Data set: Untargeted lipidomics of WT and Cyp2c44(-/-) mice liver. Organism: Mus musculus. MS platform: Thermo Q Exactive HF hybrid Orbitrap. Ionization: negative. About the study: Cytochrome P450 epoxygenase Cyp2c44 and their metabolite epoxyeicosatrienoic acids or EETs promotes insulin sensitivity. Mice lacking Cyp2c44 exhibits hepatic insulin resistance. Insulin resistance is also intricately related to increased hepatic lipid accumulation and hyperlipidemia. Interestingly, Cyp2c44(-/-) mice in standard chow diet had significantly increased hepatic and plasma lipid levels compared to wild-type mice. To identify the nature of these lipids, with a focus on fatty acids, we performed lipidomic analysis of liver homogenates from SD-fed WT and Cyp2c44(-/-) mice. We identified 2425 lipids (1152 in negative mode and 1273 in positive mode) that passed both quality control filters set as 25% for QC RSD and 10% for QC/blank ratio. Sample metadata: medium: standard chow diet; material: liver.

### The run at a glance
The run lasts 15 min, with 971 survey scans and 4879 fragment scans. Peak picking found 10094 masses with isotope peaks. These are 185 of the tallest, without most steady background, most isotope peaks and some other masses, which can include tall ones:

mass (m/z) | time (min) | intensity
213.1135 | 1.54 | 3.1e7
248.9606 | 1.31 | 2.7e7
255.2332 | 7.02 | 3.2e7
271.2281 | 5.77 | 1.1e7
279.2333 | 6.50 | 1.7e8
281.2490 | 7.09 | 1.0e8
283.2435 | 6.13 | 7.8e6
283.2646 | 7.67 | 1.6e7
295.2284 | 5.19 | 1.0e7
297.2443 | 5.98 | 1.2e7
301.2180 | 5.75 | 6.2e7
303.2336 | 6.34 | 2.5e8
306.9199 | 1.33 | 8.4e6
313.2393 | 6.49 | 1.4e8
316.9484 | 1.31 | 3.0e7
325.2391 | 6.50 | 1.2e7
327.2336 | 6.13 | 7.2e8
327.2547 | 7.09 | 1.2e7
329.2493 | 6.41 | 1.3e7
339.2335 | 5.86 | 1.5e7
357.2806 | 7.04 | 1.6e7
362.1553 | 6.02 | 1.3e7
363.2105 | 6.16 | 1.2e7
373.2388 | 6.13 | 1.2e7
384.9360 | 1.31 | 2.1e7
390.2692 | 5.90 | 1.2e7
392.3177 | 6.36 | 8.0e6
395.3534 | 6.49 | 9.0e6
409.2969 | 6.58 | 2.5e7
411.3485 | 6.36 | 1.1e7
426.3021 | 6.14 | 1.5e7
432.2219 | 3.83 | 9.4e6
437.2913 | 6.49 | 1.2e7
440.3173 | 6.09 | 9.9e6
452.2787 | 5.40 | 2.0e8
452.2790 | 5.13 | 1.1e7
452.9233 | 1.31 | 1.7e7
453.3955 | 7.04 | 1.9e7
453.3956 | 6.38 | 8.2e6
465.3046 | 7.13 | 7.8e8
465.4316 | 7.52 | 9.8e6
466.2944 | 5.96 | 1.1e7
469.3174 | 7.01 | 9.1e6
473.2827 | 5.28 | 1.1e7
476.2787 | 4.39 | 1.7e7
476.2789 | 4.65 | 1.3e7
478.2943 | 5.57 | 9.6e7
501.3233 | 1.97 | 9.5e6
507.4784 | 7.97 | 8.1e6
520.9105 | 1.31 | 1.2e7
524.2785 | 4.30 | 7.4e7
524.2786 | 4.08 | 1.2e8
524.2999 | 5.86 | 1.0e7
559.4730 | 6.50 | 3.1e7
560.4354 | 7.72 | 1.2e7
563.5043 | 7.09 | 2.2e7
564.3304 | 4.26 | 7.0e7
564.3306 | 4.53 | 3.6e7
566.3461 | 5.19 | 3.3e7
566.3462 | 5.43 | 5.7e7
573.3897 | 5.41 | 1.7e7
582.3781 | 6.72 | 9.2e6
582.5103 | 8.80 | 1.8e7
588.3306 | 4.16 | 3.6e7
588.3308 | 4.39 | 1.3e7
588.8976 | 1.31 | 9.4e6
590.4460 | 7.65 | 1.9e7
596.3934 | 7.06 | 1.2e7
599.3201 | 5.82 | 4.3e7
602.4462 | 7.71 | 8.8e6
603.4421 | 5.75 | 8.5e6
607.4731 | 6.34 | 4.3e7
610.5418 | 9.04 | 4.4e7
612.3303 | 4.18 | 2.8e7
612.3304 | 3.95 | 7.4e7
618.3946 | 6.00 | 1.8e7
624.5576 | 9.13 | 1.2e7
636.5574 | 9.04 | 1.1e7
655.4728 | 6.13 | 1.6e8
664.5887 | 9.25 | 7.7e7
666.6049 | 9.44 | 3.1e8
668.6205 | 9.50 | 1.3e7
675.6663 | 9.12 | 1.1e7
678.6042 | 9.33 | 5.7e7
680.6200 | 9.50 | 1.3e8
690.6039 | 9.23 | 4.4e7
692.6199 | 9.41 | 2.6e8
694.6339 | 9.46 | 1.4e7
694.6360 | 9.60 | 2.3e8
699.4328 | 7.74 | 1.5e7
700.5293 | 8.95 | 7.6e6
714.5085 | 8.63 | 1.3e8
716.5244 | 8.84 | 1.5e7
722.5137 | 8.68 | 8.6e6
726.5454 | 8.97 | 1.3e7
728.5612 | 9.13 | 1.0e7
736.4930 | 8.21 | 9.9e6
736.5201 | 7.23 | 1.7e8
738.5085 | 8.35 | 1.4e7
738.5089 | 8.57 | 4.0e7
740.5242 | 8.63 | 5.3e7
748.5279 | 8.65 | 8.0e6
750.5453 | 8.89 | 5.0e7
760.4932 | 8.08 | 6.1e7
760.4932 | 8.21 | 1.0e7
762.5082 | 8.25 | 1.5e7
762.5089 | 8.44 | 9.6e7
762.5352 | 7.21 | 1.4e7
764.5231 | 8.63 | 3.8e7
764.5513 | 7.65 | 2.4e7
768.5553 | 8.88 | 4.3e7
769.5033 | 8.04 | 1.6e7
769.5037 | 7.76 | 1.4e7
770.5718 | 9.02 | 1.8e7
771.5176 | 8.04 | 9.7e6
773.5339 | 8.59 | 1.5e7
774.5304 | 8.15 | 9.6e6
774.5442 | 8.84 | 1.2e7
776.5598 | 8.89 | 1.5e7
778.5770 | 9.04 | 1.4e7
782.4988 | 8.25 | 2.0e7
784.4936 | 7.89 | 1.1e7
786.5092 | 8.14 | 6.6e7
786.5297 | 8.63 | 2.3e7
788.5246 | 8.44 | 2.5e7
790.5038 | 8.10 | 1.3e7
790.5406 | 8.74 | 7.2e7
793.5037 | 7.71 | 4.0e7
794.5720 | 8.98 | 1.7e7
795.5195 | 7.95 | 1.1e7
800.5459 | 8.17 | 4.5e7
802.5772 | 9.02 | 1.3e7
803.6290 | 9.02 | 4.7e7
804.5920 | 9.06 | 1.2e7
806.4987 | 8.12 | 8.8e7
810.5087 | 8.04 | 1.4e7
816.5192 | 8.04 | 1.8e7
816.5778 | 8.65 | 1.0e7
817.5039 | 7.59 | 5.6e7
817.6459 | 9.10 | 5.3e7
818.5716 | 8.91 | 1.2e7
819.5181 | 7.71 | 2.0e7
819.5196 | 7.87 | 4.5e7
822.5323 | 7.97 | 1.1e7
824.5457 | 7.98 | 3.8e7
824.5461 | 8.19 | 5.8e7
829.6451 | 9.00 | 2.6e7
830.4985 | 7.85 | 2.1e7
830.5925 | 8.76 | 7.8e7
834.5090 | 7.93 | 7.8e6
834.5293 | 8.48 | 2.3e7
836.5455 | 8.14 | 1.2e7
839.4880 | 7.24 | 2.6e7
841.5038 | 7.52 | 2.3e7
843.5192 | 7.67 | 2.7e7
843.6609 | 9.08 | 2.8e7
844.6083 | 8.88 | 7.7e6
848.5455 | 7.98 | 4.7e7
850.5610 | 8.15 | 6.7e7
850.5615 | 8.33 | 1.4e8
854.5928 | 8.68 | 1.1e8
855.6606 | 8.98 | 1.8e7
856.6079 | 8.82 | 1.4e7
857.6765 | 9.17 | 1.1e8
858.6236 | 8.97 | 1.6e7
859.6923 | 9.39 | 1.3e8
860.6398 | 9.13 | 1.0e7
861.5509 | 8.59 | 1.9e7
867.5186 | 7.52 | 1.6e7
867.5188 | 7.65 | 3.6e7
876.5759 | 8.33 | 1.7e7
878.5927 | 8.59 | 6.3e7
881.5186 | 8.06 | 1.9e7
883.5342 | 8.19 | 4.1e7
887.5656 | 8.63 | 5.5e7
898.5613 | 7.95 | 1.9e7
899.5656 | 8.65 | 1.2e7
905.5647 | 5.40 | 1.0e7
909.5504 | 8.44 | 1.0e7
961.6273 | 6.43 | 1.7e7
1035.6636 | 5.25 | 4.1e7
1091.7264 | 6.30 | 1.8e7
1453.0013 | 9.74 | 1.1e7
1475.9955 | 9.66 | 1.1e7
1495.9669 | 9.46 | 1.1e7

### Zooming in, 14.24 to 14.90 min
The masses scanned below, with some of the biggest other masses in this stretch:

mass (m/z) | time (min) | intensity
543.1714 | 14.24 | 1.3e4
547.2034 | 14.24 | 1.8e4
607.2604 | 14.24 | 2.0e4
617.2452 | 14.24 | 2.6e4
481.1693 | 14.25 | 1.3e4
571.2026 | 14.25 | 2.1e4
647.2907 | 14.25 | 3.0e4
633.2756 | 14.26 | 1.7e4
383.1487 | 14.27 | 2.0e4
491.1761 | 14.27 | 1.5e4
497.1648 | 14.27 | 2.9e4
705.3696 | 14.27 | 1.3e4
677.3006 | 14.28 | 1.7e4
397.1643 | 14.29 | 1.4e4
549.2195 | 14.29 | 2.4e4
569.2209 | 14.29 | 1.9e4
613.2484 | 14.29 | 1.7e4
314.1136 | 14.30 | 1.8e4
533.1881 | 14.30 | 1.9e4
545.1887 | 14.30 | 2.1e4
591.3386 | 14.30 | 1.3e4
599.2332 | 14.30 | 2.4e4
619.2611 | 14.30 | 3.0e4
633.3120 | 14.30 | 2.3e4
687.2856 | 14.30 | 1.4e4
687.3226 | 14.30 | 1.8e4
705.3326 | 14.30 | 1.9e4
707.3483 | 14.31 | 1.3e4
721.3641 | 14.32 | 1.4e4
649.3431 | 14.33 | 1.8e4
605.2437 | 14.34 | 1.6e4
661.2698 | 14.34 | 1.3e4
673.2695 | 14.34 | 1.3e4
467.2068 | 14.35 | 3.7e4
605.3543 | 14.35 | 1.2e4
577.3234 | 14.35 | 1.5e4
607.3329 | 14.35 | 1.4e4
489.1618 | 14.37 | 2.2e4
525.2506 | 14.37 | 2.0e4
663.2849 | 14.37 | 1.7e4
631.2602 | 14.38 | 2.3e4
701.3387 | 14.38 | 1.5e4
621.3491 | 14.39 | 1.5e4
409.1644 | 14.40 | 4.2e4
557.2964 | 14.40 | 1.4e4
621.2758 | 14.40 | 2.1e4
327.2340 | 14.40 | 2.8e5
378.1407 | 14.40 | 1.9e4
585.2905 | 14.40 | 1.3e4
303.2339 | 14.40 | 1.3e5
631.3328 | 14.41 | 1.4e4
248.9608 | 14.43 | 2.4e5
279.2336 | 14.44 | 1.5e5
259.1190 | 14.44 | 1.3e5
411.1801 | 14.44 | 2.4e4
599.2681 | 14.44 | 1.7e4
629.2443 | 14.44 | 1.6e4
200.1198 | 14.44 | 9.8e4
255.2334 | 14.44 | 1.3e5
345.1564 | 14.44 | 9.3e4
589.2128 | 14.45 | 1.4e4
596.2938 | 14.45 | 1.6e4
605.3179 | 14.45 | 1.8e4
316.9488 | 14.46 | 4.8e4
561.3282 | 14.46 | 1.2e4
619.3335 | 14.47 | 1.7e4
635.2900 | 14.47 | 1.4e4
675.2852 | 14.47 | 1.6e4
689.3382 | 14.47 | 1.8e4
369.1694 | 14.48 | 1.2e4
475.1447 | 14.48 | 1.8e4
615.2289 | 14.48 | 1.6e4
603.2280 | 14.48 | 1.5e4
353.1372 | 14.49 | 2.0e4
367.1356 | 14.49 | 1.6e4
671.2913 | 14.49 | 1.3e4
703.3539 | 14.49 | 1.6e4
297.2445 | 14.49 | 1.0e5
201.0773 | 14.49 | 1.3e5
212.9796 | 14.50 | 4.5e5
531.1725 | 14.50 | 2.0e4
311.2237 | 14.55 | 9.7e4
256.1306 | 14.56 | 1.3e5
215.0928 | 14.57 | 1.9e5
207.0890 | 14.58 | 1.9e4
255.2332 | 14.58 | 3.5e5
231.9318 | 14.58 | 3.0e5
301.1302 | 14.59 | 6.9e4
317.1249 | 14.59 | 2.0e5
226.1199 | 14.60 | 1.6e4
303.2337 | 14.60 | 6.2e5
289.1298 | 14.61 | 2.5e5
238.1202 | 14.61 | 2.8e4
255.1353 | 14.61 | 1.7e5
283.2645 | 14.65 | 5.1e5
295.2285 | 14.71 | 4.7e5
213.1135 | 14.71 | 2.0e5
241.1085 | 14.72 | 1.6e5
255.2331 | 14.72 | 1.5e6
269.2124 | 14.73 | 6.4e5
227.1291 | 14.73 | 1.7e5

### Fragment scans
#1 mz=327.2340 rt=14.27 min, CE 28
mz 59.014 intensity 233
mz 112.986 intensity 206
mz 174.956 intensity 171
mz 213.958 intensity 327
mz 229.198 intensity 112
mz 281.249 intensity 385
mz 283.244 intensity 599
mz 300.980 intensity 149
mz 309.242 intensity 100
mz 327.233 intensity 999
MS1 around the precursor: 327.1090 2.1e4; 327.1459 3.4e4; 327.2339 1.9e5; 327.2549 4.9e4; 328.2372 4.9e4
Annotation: Tentatively the lipid FA 22:6 (C22H32O2, [M-H]-).

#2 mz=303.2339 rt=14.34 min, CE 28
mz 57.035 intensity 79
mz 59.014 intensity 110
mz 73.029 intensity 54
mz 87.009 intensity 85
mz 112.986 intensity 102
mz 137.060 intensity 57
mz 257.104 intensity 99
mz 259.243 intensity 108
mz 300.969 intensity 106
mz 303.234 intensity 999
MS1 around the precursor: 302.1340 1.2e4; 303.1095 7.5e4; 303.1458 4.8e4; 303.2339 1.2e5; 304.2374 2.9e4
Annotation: Tentative composition C20H31O2-. This scan alone may not settle the call. The spectrum may be mixed.

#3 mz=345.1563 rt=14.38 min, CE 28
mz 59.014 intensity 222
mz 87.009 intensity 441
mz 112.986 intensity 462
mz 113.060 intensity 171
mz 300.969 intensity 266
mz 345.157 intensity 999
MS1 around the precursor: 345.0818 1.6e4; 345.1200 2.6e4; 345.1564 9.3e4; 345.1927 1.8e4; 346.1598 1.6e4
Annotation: Tentative composition C16H25O8-. This scan alone may not settle the call. Estimated probability 0.87.
Annotated peaks:
  59.014 = C2H3O2-
  87.009 = C3H3O3-
  113.060 = C6H9O2-
  345.157 = C16H25O8- (precursor)

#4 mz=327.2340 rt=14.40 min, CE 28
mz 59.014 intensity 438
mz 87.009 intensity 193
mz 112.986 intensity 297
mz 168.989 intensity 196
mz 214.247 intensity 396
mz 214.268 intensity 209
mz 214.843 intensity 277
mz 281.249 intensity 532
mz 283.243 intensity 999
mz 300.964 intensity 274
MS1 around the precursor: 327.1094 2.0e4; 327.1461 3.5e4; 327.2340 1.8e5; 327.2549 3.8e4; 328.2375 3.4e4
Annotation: Losses from the precursor: CO2 to 283.243. Fragments with one fitting formula: 87.009 C3H3O3-, 59.014 C2H3O2-.

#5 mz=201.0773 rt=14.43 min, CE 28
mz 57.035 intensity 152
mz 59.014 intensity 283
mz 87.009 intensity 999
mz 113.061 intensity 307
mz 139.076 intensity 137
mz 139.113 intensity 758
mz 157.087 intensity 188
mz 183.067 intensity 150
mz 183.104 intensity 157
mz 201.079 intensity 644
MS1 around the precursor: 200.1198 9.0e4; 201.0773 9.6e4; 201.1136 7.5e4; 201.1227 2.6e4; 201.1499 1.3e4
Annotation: Tentative composition C9H13O5-. This scan alone may not settle the call. Estimated probability 0.83. The spectrum may be mixed.
Annotated peaks:
  57.035 = C3H5O- (C6H8O4 lost)
  59.014 = C2H3O2- (C7H10O3 lost)
  87.009 = C3H3O3- (C6H10O2 lost)
  113.061 = C6H9O2- (C3H4O3 lost)
  139.076 = C8H11O2- (CH2O3 lost)
  157.087 = C8H13O3- (CO2 lost)
  183.067 = C9H11O4- (H2O lost)
  201.079 = C9H13O5- (precursor)

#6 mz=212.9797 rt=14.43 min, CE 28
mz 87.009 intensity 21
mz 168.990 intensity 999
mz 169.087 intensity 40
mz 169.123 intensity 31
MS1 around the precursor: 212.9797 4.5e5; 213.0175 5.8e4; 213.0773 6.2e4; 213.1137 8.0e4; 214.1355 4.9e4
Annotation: [M-H]- of C4HF7O2; best candidate, uncertain: PFBA, O=C(O)C(F)(F)C(F)(F)C(F)(F)F. Estimated probability 0.58. Likely class: Alkyl halides.
Annotated peaks:
  168.990 = C3F7- (CO2 lost)
Chance of each structure for C4HF7O2 [M-H]-:
  PFBA, O=C(O)C(F)(F)C(F)(F)C(F)(F)F (0.58)
  not listed (0.42)

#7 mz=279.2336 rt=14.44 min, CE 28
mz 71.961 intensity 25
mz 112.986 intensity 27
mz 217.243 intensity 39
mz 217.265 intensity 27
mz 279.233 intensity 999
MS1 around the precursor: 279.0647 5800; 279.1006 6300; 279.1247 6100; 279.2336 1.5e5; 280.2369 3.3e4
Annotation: Tentative composition C18H31O2-.

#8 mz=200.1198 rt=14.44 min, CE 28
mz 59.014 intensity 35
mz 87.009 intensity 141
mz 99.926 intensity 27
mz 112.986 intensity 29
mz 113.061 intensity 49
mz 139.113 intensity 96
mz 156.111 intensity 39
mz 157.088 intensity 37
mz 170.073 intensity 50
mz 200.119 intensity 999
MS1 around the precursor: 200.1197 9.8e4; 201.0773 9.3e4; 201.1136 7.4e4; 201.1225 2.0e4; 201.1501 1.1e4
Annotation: Fragments with one fitting formula: 139.113 C9H15O-.

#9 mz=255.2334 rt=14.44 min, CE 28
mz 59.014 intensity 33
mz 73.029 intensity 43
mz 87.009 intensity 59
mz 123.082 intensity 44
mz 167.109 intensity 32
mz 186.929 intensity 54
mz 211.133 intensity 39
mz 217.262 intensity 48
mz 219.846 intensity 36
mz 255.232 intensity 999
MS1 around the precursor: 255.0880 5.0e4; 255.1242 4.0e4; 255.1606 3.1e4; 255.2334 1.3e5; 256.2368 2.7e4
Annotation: Tentative composition C16H31O2-. The spectrum may be mixed.

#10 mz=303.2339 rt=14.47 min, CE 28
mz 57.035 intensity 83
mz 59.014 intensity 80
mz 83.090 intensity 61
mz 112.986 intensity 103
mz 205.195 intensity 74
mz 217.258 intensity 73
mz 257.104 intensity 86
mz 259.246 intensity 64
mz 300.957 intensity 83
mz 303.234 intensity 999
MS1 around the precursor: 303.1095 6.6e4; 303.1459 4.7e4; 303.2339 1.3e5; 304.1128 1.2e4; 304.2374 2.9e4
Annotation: Tentative composition C20H31O2-. This scan alone may not settle the call. The spectrum may be mixed.

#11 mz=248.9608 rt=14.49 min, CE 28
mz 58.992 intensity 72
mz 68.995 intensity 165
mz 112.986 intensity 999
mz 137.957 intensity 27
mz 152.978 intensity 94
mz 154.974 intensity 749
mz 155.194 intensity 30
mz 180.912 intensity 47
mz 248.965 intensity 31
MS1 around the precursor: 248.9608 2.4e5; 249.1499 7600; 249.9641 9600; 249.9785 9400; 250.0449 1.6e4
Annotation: Reads as inorganic or metal-containing ion. Estimated probability 0.80.

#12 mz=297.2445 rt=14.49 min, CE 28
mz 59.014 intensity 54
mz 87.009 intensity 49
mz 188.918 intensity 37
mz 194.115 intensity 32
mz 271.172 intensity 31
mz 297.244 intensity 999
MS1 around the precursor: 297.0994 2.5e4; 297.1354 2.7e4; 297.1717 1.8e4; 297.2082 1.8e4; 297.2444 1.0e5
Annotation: Tentative composition C18H33O3-. Estimated probability 0.89.
Annotated peaks:
  59.014 = C2H3O2-
  87.009 = C3H3O3-
  297.244 = C18H33O3- (precursor)

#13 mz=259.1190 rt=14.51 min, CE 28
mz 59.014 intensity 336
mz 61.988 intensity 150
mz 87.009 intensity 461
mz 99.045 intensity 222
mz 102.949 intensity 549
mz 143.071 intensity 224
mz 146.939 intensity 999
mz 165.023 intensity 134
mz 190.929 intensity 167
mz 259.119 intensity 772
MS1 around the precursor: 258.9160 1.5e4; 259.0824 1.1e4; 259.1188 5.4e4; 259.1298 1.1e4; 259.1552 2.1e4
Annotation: The ion is C12H19O6-. This scan alone may not settle the call. The spectrum may be mixed.

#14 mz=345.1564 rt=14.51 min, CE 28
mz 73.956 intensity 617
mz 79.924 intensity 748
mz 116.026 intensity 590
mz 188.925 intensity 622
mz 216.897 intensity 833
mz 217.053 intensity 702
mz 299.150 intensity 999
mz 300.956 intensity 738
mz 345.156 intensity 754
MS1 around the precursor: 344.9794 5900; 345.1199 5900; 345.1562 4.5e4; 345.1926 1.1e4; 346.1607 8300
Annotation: Tentative composition C16H25O8-. This scan alone may not settle the call. Some main peaks are unassigned, so the spectrum may be mixed.

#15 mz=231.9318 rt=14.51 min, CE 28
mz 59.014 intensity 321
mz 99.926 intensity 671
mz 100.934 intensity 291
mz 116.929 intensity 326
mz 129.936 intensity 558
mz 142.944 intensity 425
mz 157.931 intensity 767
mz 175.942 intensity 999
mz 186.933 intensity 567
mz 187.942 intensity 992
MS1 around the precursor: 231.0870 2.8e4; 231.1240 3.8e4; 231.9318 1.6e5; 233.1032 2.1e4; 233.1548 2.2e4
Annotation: Reads as inorganic or metal-containing ion. Estimated probability 0.80.

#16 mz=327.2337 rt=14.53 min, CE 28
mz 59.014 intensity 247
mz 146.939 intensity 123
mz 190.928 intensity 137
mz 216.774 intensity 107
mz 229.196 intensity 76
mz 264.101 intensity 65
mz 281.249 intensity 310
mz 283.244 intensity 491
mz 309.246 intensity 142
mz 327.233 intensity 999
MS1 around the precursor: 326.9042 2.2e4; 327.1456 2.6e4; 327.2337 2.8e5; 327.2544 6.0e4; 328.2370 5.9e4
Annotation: Likely formula C22H32O2 ([M-H]-, ion C22H31O2-).

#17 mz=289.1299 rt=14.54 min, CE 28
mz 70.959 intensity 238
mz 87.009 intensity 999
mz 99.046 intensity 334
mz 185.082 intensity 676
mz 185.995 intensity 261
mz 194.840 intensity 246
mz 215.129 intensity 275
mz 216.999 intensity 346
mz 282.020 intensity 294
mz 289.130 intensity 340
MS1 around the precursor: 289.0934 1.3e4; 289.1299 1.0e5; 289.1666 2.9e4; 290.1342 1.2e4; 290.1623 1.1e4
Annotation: Tentative composition C13H21O7-. Estimated probability 0.51.
Annotated peaks:
  87.009 = C3H3O3-
  99.046 = C5H7O2- (C8H14O5 lost)
  185.082 = C9H13O4- (C4H8O3 lost)
  215.129 = C11H19O4- (C2H2O3 lost)
  289.130 = C13H21O7- (precursor)

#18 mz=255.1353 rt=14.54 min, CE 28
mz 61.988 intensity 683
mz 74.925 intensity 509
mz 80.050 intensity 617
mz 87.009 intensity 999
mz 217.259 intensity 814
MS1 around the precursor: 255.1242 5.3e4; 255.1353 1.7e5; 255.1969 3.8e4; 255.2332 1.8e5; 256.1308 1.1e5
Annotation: Tentative composition C12H19N2O4-. This scan alone may not settle the call. Estimated probability 0.86. The spectrum may be mixed.
Annotated peaks:
  80.050 = C5H6N- (C7H13NO4 lost)
  87.009 = C3H3O3- (C9H16N2O lost)

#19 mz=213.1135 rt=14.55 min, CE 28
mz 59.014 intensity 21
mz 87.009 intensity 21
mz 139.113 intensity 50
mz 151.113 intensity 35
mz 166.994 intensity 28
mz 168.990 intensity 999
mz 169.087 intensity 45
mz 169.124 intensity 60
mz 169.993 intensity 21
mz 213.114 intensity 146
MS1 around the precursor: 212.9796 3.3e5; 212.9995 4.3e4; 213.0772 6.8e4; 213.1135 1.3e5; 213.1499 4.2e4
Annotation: Tentative composition C11H17O4-. Another ion of the same compound would help confirm this. Some main peaks are unassigned, so the spectrum may be mixed. The spectrum may be mixed.

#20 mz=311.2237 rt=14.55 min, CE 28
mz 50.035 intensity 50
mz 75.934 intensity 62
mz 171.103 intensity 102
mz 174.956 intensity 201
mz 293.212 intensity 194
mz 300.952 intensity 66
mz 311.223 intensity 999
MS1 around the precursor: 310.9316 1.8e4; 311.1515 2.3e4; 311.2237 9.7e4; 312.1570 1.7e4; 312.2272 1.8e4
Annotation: Likely formula C18H32O4 ([M-H]-, ion C18H31O4-). The spectrum may be mixed.

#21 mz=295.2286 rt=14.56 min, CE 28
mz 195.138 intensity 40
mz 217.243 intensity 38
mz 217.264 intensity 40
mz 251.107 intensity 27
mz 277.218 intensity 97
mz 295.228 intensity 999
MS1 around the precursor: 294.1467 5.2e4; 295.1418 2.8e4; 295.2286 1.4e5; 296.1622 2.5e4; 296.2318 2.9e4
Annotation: The ion is C18H31O3-.

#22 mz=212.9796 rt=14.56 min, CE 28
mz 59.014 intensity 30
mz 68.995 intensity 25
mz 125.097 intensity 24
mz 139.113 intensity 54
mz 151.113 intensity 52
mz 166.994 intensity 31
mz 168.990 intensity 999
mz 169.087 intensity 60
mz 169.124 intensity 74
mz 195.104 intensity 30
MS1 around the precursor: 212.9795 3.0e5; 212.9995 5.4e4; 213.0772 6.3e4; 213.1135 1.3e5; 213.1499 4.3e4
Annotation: [M-H]- of C4HF7O2; best candidate, uncertain: PFBA, O=C(O)C(F)(F)C(F)(F)C(F)(F)F. Estimated probability 0.57. The spectrum may be mixed.
Annotated peaks:
  168.990 = C3F7- (CO2 lost)
Chance of each structure for C4HF7O2 [M-H]-:
  PFBA, O=C(O)C(F)(F)C(F)(F)C(F)(F)F (0.57)
  not listed (0.43)

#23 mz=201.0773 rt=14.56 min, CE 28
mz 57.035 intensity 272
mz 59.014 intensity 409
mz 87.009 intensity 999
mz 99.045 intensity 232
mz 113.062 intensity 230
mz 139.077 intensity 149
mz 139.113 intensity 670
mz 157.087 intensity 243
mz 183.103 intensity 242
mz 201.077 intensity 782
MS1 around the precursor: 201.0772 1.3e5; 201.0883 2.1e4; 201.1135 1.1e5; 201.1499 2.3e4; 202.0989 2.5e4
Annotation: Tentative composition C9H13O5-. This scan alone may not settle the call. Estimated probability 0.83. The spectrum may be mixed.
Annotated peaks:
  57.035 = C3H5O- (C6H8O4 lost)
  59.014 = C2H3O2- (C7H10O3 lost)
  87.009 = C3H3O3- (C6H10O2 lost)
  99.045 = C5H7O2- (C4H6O3 lost)
  113.062 = C6H9O2- (C3H4O3 lost)
  139.077 = C8H11O2- (CH2O3 lost)
  157.087 = C8H13O3- (CO2 lost)
  201.077 = C9H13O5- (precursor)

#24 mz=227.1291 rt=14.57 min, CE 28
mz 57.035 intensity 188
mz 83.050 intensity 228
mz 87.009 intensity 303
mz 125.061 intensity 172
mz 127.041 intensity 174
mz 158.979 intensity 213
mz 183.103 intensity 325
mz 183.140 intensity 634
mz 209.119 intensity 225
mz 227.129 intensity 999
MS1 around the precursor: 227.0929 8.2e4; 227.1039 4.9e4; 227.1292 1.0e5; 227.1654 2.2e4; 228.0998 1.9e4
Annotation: Likely formula C12H20O4 ([M-H]-, ion C12H19O4-). Estimated probability 0.73. The spectrum may be mixed.
Annotated peaks:
  57.035 = C3H5O- (C9H14O3 lost)
  83.050 = C5H7O- (C7H12O3 lost)
  87.009 = C3H3O3- (C9H16O lost)
  125.061 = C7H9O2- (C5H10O2 lost)
  127.041 = C6H7O3- (C6H12O lost)
  183.103 = C10H15O3- (C2H4O lost)
  183.140 = C11H19O2- (CO2 lost)
  209.119 = C12H17O3- (H2O lost)
  227.129 = C12H19O4- (precursor)

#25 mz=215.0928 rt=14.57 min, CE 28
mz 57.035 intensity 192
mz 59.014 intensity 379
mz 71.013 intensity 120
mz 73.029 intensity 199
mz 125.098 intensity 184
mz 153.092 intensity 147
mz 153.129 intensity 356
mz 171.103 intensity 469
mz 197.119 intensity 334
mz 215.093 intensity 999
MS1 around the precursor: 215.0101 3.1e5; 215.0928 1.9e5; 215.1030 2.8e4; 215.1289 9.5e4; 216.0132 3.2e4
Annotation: Tentative composition C10H15O5-. Estimated probability 0.84. The spectrum may be mixed.
Annotated peaks:
  57.035 = C3H5O- (C7H10O4 lost)
  59.014 = C2H3O2- (C8H12O3 lost)
  71.013 = C3H3O2- (C7H12O3 lost)
  73.029 = C3H5O2- (C7H10O3 lost)
  125.098 = C8H13O- (C2H2O4 lost)
  153.092 = C9H13O2- (CH2O3 lost)
  171.103 = C9H15O3- (CO2 lost)
  215.093 = C10H15O5- (precursor)

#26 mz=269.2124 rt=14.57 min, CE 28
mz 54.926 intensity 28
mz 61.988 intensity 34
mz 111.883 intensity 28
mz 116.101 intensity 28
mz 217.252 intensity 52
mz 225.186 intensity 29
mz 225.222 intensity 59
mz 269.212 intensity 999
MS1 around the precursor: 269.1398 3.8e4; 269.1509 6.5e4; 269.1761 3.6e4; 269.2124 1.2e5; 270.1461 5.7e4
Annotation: Tentative composition C16H29O3-. The spectrum may be mixed.

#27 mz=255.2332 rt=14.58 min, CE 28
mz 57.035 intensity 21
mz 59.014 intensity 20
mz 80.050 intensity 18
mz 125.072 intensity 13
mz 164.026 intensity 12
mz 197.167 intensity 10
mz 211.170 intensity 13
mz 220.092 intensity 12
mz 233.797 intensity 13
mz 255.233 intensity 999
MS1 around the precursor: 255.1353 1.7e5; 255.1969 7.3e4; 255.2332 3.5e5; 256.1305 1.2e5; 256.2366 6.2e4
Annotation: Likely formula C16H32O2 ([M-H]-, ion C16H31O2-). The spectrum may be mixed.

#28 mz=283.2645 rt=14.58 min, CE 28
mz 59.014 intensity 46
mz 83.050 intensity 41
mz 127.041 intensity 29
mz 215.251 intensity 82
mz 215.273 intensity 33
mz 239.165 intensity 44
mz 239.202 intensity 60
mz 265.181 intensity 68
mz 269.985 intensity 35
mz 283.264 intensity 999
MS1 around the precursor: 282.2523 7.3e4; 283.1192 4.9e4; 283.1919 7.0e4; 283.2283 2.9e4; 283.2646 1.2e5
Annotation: Tentative composition C18H35O2-. The spectrum may be mixed.

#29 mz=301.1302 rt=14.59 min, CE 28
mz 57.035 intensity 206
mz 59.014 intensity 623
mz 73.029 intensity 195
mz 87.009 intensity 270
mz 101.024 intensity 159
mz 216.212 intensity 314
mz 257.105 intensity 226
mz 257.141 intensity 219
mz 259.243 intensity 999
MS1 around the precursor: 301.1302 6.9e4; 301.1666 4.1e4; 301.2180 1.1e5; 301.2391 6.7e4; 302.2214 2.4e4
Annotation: Tentative composition C14H21O7-. Another ion of the same compound would help confirm this. Estimated probability 0.59. The spectrum may be mixed.
Annotated peaks:
  57.035 = C3H5O-
  59.014 = C2H3O2-
  73.029 = C3H5O2-
  87.009 = C3H3O3-
  101.024 = C4H5O3-
  257.141 = C13H21O5- (CO2 lost)

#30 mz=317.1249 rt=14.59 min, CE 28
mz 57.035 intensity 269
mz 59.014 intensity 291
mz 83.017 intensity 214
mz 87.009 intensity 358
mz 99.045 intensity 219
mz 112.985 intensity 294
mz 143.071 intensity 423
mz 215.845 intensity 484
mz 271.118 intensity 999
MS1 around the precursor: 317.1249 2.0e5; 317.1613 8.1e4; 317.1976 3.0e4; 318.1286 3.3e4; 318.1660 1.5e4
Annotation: The ion is C14H21O8-.

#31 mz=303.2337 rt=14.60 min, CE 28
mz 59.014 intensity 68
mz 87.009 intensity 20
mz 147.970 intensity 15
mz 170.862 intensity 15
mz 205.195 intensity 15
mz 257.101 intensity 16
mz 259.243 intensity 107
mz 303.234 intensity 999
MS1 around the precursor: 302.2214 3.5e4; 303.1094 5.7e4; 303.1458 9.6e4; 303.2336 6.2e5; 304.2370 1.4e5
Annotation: Likely formula C20H32O2 ([M-H]-, ion C20H31O2-). Estimated probability 0.90. Likely class: Fatty Acyls. This scan alone may not settle the call.
Annotated peaks:
  59.014 = C2H3O2-
  259.243 = C19H31- (CO2 lost)
  303.234 = C20H31O2- (precursor)

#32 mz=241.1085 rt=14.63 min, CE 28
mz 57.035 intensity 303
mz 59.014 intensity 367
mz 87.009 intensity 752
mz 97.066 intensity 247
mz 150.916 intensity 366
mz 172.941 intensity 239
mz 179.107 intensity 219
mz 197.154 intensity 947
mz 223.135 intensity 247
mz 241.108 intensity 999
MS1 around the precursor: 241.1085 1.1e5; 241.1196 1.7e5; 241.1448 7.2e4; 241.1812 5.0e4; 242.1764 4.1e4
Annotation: Tentative composition C12H17O5-. Estimated probability 0.51. The spectrum may be mixed.
Annotated peaks:
  57.035 = C3H5O- (C9H12O4 lost)
  59.014 = C2H3O2- (C10H14O3 lost)
  87.009 = C3H3O3- (C9H14O2 lost)
  97.066 = C6H9O- (C6H8O4 lost)
  179.107 = C11H15O2- (CH2O3 lost)
  241.108 = C12H17O5- (precursor)

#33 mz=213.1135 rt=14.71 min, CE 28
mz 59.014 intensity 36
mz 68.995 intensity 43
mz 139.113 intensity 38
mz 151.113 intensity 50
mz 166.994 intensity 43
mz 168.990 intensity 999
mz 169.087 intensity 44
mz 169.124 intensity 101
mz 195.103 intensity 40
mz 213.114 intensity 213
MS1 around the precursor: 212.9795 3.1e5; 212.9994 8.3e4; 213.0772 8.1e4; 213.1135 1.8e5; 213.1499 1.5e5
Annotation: The ion is C11H17O4-. This scan alone may not settle the call. Some main peaks are unassigned, so the spectrum may be mixed. The spectrum may be mixed.

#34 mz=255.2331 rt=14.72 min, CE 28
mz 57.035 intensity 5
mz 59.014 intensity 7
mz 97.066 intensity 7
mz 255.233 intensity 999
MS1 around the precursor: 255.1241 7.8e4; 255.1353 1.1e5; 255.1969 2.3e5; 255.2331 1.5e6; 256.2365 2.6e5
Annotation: Likely formula C16H32O2 ([M-H]-, ion C16H31O2-). Estimated probability 0.85.
Annotated peaks:
  57.035 = C3H5O- (C13H26O lost)
  59.014 = C2H3O2- (C14H28 lost)
  97.066 = C6H9O- (C10H22O lost)
  255.233 = C16H31O2- (precursor)

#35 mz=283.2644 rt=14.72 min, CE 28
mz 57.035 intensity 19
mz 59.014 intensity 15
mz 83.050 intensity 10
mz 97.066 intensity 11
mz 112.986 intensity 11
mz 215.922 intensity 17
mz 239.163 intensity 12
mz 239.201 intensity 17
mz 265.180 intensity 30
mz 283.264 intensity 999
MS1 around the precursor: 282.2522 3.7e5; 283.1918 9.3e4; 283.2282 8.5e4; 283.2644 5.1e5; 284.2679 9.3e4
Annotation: The ion is C18H35O2-. This scan alone may not settle the call.

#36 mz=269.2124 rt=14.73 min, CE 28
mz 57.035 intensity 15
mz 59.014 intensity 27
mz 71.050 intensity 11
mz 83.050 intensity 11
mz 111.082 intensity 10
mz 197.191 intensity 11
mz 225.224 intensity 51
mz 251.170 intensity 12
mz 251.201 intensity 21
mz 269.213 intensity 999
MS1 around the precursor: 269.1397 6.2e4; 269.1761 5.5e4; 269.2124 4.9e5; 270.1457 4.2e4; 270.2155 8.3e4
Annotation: The ion is C16H29O3-. Estimated probability 1.00.
Annotated peaks:
  57.035 = C3H5O-
  59.014 = C2H3O2-
  71.050 = C4H7O- (C12H22O2 lost)
  83.050 = C5H7O- (C11H22O2 lost)
  111.082 = C7H11O- (C9H18O2 lost)
  197.191 = C13H25O- (C3H4O2 lost)
  251.201 = C16H27O2- (H2O lost)
  269.213 = C16H29O3- (precursor)

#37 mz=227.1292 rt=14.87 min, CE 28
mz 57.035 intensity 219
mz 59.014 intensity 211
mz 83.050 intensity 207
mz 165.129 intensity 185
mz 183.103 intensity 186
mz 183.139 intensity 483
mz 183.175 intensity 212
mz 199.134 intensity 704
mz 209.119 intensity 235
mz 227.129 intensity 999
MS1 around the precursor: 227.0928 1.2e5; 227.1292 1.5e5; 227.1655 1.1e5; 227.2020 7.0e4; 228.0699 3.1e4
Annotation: The ion is C12H19O4-. Estimated probability 1.00.
Annotated peaks:
  57.035 = C3H5O- (C9H14O3 lost)
  59.014 = C2H3O2- (C10H16O2 lost)
  83.050 = C5H7O- (C7H12O3 lost)
  165.129 = C11H17O- (CH2O3 lost)
  183.103 = C10H15O3- (C2H4O lost)
  183.139 = C11H19O2- (CO2 lost)
  199.134 = C11H19O3- (CO lost)
  209.119 = C12H17O3- (H2O lost)
  227.129 = C12H19O4- (precursor)

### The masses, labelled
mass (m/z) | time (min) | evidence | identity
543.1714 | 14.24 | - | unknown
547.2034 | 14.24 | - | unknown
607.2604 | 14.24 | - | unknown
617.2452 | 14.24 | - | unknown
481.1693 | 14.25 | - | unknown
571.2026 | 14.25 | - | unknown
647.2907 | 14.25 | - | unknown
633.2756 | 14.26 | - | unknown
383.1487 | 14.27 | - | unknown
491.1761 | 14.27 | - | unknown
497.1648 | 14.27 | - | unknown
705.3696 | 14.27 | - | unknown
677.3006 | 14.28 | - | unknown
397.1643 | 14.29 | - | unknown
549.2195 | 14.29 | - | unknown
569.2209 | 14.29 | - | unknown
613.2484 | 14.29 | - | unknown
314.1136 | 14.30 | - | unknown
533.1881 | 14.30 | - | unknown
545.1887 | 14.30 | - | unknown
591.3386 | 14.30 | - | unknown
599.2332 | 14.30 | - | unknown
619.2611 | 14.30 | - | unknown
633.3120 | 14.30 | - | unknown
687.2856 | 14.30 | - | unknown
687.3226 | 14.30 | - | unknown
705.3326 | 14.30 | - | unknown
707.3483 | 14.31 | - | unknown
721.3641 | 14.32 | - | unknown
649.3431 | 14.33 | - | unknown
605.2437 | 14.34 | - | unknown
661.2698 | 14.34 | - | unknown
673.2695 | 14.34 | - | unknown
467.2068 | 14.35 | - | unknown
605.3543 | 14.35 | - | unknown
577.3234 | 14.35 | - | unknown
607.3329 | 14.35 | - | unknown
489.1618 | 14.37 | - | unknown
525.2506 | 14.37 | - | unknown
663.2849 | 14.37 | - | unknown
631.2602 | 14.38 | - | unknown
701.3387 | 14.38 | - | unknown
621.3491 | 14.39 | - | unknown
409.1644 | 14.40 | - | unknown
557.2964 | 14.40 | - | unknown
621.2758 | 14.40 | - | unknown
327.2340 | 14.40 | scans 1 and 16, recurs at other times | tentatively FA 22:6, C22H32O2 [M-H]- (perhaps background, or a peak's tail)
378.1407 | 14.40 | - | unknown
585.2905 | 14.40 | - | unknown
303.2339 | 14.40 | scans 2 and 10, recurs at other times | tentatively C20H31O2- (the spectrum may be mixed) (perhaps background, or a peak's tail)
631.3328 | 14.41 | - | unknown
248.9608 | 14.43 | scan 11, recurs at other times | probably an inorganic or metal-containing ion (perhaps background, or a peak's tail)
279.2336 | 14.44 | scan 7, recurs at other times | tentatively C18H31O2- (perhaps background, or a peak's tail)
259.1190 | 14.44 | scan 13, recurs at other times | probably C12H19O6- (the spectrum may be mixed) (perhaps background, or a peak's tail)
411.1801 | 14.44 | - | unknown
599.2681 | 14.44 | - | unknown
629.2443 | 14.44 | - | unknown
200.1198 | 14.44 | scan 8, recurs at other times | unknown (perhaps background, or a peak's tail)
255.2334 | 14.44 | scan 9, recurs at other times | tentatively C16H31O2- (the spectrum may be mixed) (perhaps background, or a peak's tail)
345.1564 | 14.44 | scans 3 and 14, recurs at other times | tentatively C16H25O8- (perhaps background, or a peak's tail)
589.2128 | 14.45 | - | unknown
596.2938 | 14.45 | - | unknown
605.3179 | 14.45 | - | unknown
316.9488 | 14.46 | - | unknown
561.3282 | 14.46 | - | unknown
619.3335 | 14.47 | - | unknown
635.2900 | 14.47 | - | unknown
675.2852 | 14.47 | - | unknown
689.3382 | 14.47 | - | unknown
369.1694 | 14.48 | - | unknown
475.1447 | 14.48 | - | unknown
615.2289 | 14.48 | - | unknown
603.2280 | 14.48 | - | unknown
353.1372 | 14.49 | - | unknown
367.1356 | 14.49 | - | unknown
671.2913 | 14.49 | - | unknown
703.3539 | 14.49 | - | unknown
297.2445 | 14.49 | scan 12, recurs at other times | tentatively C18H33O3- (perhaps background, or a peak's tail)
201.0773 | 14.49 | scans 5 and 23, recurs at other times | tentatively C9H13O5- (the spectrum may be mixed) (perhaps background, or a peak's tail)
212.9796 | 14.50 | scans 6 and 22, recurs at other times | tentatively PFBA, C4HF7O2 [M-H]-, usually a lab contaminant (perhaps background, or a peak's tail)
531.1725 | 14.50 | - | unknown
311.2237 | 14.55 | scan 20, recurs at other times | probably C18H32O4 [M-H]- (the spectrum may be mixed) (perhaps background, or a peak's tail)
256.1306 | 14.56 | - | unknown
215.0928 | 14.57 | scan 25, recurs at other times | tentatively C10H15O5- (the spectrum may be mixed) (perhaps background, or a peak's tail)
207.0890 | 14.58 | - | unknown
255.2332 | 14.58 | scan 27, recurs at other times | probably C16H32O2 [M-H]- (the spectrum may be mixed) (perhaps background, or a peak's tail)
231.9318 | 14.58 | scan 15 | probably an inorganic or metal-containing ion
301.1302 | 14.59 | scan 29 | tentatively C14H21O7- (the spectrum may be mixed)
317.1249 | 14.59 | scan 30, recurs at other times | probably C14H21O8- (perhaps background, or a peak's tail)
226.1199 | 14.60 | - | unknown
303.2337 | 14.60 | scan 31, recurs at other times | probably C20H32O2 [M-H]- (perhaps background, or a peak's tail)
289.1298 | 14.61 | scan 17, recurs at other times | tentatively C13H21O7- (perhaps background, or a peak's tail)
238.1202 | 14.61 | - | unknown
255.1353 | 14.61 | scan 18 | tentatively C12H19N2O4- (the spectrum may be mixed)
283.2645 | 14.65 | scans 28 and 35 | tentatively C18H35O2- (the spectrum may be mixed)
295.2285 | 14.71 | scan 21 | probably C18H31O3-
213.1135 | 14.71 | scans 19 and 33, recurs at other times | tentatively C11H17O4- (the spectrum may be mixed) (perhaps background, or a peak's tail)
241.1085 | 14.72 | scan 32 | tentatively C12H17O5- (the spectrum may be mixed)
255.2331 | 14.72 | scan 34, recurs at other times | probably C16H32O2 [M-H]- (perhaps background, or a peak's tail)
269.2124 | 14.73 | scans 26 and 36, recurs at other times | tentatively C16H29O3- (the spectrum may be mixed) (perhaps background, or a peak's tail)
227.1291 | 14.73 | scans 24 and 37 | probably C12H20O4 [M-H]- (the spectrum may be mixed)